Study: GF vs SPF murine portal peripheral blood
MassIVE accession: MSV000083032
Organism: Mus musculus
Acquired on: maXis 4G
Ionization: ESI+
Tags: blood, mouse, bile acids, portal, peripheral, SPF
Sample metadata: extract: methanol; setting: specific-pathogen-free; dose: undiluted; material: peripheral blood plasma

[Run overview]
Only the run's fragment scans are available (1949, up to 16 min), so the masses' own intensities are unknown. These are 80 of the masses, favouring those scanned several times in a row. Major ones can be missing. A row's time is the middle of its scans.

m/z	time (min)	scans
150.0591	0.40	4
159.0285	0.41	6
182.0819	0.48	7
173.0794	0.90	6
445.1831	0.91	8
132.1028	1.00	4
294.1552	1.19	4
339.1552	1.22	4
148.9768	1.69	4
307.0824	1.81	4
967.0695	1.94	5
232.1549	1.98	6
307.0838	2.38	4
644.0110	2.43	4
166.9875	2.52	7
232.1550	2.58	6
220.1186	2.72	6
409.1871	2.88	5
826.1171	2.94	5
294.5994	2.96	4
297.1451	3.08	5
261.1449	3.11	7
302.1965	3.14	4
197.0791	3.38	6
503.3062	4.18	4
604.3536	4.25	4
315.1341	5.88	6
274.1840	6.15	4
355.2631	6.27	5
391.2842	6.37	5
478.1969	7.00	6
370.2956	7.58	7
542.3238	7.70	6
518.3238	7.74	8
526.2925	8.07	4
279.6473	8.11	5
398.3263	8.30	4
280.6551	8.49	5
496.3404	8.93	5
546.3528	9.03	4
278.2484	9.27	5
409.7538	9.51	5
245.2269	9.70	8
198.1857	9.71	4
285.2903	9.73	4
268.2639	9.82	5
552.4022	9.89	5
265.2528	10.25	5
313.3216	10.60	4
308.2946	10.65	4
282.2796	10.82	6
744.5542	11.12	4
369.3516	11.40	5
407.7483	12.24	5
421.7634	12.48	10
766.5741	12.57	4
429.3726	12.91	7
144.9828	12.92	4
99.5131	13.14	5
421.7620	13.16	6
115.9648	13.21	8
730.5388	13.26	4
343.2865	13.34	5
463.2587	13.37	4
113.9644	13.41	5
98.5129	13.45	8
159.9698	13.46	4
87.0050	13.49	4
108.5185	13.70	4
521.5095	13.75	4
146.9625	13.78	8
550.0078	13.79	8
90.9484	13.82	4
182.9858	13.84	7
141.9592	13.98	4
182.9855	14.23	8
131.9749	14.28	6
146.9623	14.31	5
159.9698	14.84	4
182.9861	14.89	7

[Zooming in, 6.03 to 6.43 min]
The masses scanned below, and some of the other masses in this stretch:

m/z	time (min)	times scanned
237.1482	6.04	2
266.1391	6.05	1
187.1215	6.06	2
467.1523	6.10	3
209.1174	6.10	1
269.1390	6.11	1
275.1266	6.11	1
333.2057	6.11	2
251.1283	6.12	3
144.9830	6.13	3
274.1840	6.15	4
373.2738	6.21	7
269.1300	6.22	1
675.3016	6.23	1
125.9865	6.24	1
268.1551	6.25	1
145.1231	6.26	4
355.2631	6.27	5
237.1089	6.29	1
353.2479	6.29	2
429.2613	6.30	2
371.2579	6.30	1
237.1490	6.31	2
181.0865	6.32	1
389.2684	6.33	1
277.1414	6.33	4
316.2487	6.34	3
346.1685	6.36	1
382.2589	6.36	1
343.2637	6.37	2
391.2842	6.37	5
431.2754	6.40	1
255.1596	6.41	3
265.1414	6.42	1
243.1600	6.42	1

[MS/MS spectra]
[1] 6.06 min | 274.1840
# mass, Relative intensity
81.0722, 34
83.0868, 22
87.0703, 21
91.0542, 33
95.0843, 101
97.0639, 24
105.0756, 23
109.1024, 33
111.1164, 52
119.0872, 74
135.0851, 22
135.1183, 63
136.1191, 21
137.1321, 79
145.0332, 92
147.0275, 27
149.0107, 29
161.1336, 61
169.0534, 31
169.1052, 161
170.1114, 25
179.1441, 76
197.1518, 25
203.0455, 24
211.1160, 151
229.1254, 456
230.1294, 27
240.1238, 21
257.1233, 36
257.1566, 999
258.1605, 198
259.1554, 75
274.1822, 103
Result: Best ion formula, uncertain: C14H28NO2S+. A better scan would help confirm this.

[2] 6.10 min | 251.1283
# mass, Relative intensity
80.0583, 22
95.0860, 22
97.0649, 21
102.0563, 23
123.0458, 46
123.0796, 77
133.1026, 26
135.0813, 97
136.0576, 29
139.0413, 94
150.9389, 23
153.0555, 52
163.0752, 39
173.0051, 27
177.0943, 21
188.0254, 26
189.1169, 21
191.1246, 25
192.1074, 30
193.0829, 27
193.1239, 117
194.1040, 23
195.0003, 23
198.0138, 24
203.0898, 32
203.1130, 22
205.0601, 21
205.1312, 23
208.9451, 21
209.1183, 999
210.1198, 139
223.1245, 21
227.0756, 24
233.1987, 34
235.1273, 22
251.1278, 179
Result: Best ion formula, uncertain: C14H19O4+. Confidence 0.80.
Annotated peaks:
  251.1278 C14H19O4+ (precursor)
  209.1183 C12H17O3+ (C2H2O lost)
  193.1239 C12H17O2+ (C2H2O2 lost)
  153.0555 C8H9O3+ (C6H10O lost)
  135.0813 C9H11O+ (C5H8O3 lost)
Possible structures (probability):
  CCCCCc1oc(CCC(=O)O)c(C(=O)O)c1C as [M+H-H2O]+ 0.21
  (2-butyl-2-methyl-1,3-benzodioxol-5-yl) acetate, CCCCC1(C)Oc2ccc(OC(C)=O)cc2O1 as [M+H]+ 0.04
  Trichorin B, COc1ccc(C=C(C)C)c(OC(C)=O)c1OC as [M+H]+ 0.04
  none of these 0.71

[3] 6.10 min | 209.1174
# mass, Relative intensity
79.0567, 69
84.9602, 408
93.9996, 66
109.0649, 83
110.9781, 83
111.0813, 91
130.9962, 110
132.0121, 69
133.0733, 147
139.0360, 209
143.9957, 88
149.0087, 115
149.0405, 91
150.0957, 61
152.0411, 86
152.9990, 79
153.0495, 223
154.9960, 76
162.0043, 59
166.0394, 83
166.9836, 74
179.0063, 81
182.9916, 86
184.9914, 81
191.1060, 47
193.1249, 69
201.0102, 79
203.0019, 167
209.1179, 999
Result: Best ion formula, uncertain: C12H17O3+. Some main peaks are unassigned, so the spectrum may be mixed.

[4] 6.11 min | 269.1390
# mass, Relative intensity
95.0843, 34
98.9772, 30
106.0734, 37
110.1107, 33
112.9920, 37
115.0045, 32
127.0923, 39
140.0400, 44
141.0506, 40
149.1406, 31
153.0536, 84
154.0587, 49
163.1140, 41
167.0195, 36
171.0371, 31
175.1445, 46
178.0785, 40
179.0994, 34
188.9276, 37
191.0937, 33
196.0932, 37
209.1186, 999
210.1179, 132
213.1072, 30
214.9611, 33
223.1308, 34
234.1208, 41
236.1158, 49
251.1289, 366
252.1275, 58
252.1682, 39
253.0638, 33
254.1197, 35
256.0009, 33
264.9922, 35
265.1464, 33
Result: Best ion formula, uncertain: C14H21O5+. This ion alone may not settle the call. Confidence 0.84.
Annotated peaks:
  251.1289 C14H19O4+ (H2O lost)
  209.1186 C12H17O3+ (C2H4O2 lost)

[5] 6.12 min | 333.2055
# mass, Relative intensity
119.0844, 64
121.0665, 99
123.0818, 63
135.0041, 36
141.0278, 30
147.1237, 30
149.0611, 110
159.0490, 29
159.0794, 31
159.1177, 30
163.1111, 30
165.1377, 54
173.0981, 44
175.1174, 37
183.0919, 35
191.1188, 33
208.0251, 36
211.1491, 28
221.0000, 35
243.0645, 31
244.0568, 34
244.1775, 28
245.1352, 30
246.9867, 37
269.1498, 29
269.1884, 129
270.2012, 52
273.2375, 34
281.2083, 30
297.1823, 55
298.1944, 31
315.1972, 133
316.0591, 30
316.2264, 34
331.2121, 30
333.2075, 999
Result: The ion is C20H29O4+.

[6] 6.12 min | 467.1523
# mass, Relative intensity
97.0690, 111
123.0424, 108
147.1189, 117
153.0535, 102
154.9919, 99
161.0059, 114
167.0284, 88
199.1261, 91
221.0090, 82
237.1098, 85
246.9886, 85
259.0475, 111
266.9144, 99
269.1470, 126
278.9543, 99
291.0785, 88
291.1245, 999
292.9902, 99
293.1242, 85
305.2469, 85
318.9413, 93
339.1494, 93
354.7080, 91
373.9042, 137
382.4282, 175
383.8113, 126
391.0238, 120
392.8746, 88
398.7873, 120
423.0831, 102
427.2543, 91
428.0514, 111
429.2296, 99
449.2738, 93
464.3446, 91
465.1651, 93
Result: Best ion formula, uncertain: C20H28NaO11+.

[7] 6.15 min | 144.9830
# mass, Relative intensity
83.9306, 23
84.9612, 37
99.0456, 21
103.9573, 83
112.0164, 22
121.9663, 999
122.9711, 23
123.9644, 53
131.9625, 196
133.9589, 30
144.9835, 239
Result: Probably not a sample metabolite as such: chromium adduct ion, CrC2H7NO3+. A better scan would help confirm this. Confidence 0.84.

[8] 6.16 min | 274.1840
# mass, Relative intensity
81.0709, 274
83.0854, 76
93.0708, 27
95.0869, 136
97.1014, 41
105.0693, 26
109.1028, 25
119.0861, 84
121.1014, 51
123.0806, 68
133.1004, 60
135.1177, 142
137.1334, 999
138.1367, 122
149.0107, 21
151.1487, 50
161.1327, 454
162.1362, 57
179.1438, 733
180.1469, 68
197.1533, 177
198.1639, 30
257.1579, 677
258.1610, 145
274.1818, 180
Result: Best ion formula, uncertain: C14H28NO2S+. Confidence 0.70.
Annotated peaks:
  274.1818 C14H28NO2S+ (precursor)
  257.1579 C14H25O2S+ (NH3 lost)
  179.1438 C12H19O+
  161.1327 C12H17+
  151.1487 C11H19+ (C3H9NO2S lost)
  137.1334 C10H17+ (C4H11NO2S lost)
  135.1177 C10H15+
  123.0806 C8H11O+
  121.1014 C9H13+
  119.0861 C9H11+
  97.1014 C7H13+ (C7H15NO2S lost)
  95.0869 C7H11+ (C7H17NO2S lost)
  83.0854 C6H11+ (C8H17NO2S lost)
  81.0709 C6H9+ (C8H19NO2S lost)

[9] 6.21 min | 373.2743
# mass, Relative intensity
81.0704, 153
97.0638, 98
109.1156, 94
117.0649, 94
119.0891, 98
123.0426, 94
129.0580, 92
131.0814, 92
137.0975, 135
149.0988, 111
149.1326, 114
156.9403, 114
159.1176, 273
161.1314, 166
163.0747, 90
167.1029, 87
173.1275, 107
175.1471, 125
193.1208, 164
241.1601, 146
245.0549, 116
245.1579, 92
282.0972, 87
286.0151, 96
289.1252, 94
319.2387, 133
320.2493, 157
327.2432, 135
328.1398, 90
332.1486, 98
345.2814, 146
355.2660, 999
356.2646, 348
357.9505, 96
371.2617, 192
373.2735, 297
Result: The ion is C24H37O3+. Confidence 0.97.
Annotated peaks:
  373.2735 C24H37O3+ (precursor)
  355.2660 C24H35O2+ (H2O lost)
  345.2814 C23H37O2+ (CO lost)
  241.1601 C17H21O+ (C7H16O2 lost)
  159.1176 C12H15+
  149.1326 C11H17+
  137.0975 C9H13O+
  81.0704 C6H9+

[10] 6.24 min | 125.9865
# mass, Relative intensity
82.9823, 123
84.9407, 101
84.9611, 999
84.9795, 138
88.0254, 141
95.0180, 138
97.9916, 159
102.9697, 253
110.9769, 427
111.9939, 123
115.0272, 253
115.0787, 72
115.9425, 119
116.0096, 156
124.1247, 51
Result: Best ion formula, uncertain: C3H6Cl2N+. A better scan would help confirm this.

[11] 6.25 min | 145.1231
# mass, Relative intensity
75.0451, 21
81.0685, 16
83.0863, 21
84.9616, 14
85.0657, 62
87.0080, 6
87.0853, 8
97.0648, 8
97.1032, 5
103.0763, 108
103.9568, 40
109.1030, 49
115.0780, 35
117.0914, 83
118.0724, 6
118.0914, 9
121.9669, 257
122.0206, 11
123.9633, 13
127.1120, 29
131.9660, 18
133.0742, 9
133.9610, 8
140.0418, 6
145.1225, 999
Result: C8H17O2+; most likely C8H16O2 as [M+H]+. No structure assigned.

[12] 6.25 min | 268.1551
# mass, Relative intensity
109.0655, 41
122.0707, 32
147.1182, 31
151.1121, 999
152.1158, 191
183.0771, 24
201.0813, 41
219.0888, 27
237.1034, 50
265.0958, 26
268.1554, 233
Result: Best ion formula, uncertain: C14H22NO4+. A better scan would help confirm this. Confidence 0.70.
Annotated peaks:
  268.1554 C14H22NO4+ (precursor)
  151.1121 C10H15O+ (C4H7NO3 lost)
  109.0655 C7H9O+ (C7H13NO3 lost)

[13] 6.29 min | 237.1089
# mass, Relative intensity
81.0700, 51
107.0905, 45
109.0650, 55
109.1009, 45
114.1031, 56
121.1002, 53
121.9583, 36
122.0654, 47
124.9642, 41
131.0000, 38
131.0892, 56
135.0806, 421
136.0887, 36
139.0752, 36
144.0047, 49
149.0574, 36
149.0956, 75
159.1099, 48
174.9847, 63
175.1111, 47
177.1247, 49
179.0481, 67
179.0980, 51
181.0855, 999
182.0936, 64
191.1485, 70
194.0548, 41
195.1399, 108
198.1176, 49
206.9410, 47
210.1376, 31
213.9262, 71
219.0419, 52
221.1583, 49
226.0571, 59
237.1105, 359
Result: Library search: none. No formula scored well. Low-mass fragments fit 114.1031 C5H12N3+, 81.0700 C6H9+.

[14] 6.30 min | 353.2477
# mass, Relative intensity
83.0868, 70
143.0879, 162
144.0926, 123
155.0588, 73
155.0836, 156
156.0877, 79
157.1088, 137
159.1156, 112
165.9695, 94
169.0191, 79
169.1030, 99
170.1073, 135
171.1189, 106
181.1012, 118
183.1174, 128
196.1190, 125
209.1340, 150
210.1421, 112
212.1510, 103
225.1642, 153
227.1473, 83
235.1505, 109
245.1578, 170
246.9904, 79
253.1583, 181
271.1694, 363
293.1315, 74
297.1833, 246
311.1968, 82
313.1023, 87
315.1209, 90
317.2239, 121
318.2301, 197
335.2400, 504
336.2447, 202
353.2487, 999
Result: Best ion formula, uncertain: C24H33O2+.

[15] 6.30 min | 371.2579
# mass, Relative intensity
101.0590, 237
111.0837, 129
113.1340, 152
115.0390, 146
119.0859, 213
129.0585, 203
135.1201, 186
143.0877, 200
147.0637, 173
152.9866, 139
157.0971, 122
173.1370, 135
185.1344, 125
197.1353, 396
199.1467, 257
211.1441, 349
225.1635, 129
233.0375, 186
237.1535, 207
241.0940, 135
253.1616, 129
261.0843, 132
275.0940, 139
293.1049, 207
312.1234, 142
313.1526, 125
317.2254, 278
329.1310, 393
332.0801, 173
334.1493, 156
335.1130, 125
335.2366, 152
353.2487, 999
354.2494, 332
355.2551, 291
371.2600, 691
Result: The ion is C24H35O3+. Some main peaks are unassigned, so the spectrum may be mixed.

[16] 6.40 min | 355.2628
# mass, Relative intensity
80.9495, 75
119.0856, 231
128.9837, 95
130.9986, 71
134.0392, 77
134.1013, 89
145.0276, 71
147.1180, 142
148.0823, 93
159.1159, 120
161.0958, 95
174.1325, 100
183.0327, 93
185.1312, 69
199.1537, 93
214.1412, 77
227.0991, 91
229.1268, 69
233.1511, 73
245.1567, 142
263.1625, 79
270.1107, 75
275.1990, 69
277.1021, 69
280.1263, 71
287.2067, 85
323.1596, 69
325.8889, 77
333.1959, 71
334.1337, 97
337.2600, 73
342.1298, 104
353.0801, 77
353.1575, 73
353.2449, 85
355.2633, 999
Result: Best ion formula, uncertain: C24H35O2+. May be an in-source fragment.

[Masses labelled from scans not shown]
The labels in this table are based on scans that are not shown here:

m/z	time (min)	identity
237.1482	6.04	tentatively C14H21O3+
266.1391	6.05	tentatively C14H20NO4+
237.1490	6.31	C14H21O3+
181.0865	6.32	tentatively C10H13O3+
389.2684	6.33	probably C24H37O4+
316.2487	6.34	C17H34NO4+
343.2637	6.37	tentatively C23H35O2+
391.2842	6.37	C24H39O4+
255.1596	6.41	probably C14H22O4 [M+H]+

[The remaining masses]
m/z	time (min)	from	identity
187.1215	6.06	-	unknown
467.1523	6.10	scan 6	tentatively C20H28NaO11+
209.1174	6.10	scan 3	tentatively C12H17O3+ (the spectrum may be mixed)
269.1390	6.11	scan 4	tentatively C14H21O5+
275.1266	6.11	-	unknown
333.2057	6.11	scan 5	probably C20H29O4+
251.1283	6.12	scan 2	tentatively C14H19O4+
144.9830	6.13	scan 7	probably a chromium adduct ion
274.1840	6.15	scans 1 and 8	tentatively C14H28NO2S+
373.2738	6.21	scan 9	C24H37O3+
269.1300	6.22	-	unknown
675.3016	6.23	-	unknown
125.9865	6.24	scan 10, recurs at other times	tentatively C3H6Cl2N+ (perhaps background, or a peak's tail)
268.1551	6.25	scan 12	tentatively C14H22NO4+
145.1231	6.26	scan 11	probably C8H16O2 [M+H]+
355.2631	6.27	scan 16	tentatively C24H35O2+
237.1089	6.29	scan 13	unknown
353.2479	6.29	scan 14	tentatively C24H33O2+
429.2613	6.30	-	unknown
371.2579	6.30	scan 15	probably C24H35O3+ (the spectrum may be mixed)
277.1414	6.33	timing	probably [M+Na]+ of the molecule that gives 255.1596 (C14H22O4)
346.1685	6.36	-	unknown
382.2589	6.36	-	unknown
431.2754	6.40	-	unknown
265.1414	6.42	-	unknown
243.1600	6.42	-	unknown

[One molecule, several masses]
- At 6.41 min, 2 masses probably come from one molecule, C14H22O4: 255.1596 [M+H]+ and 277.1414 [M+Na]+.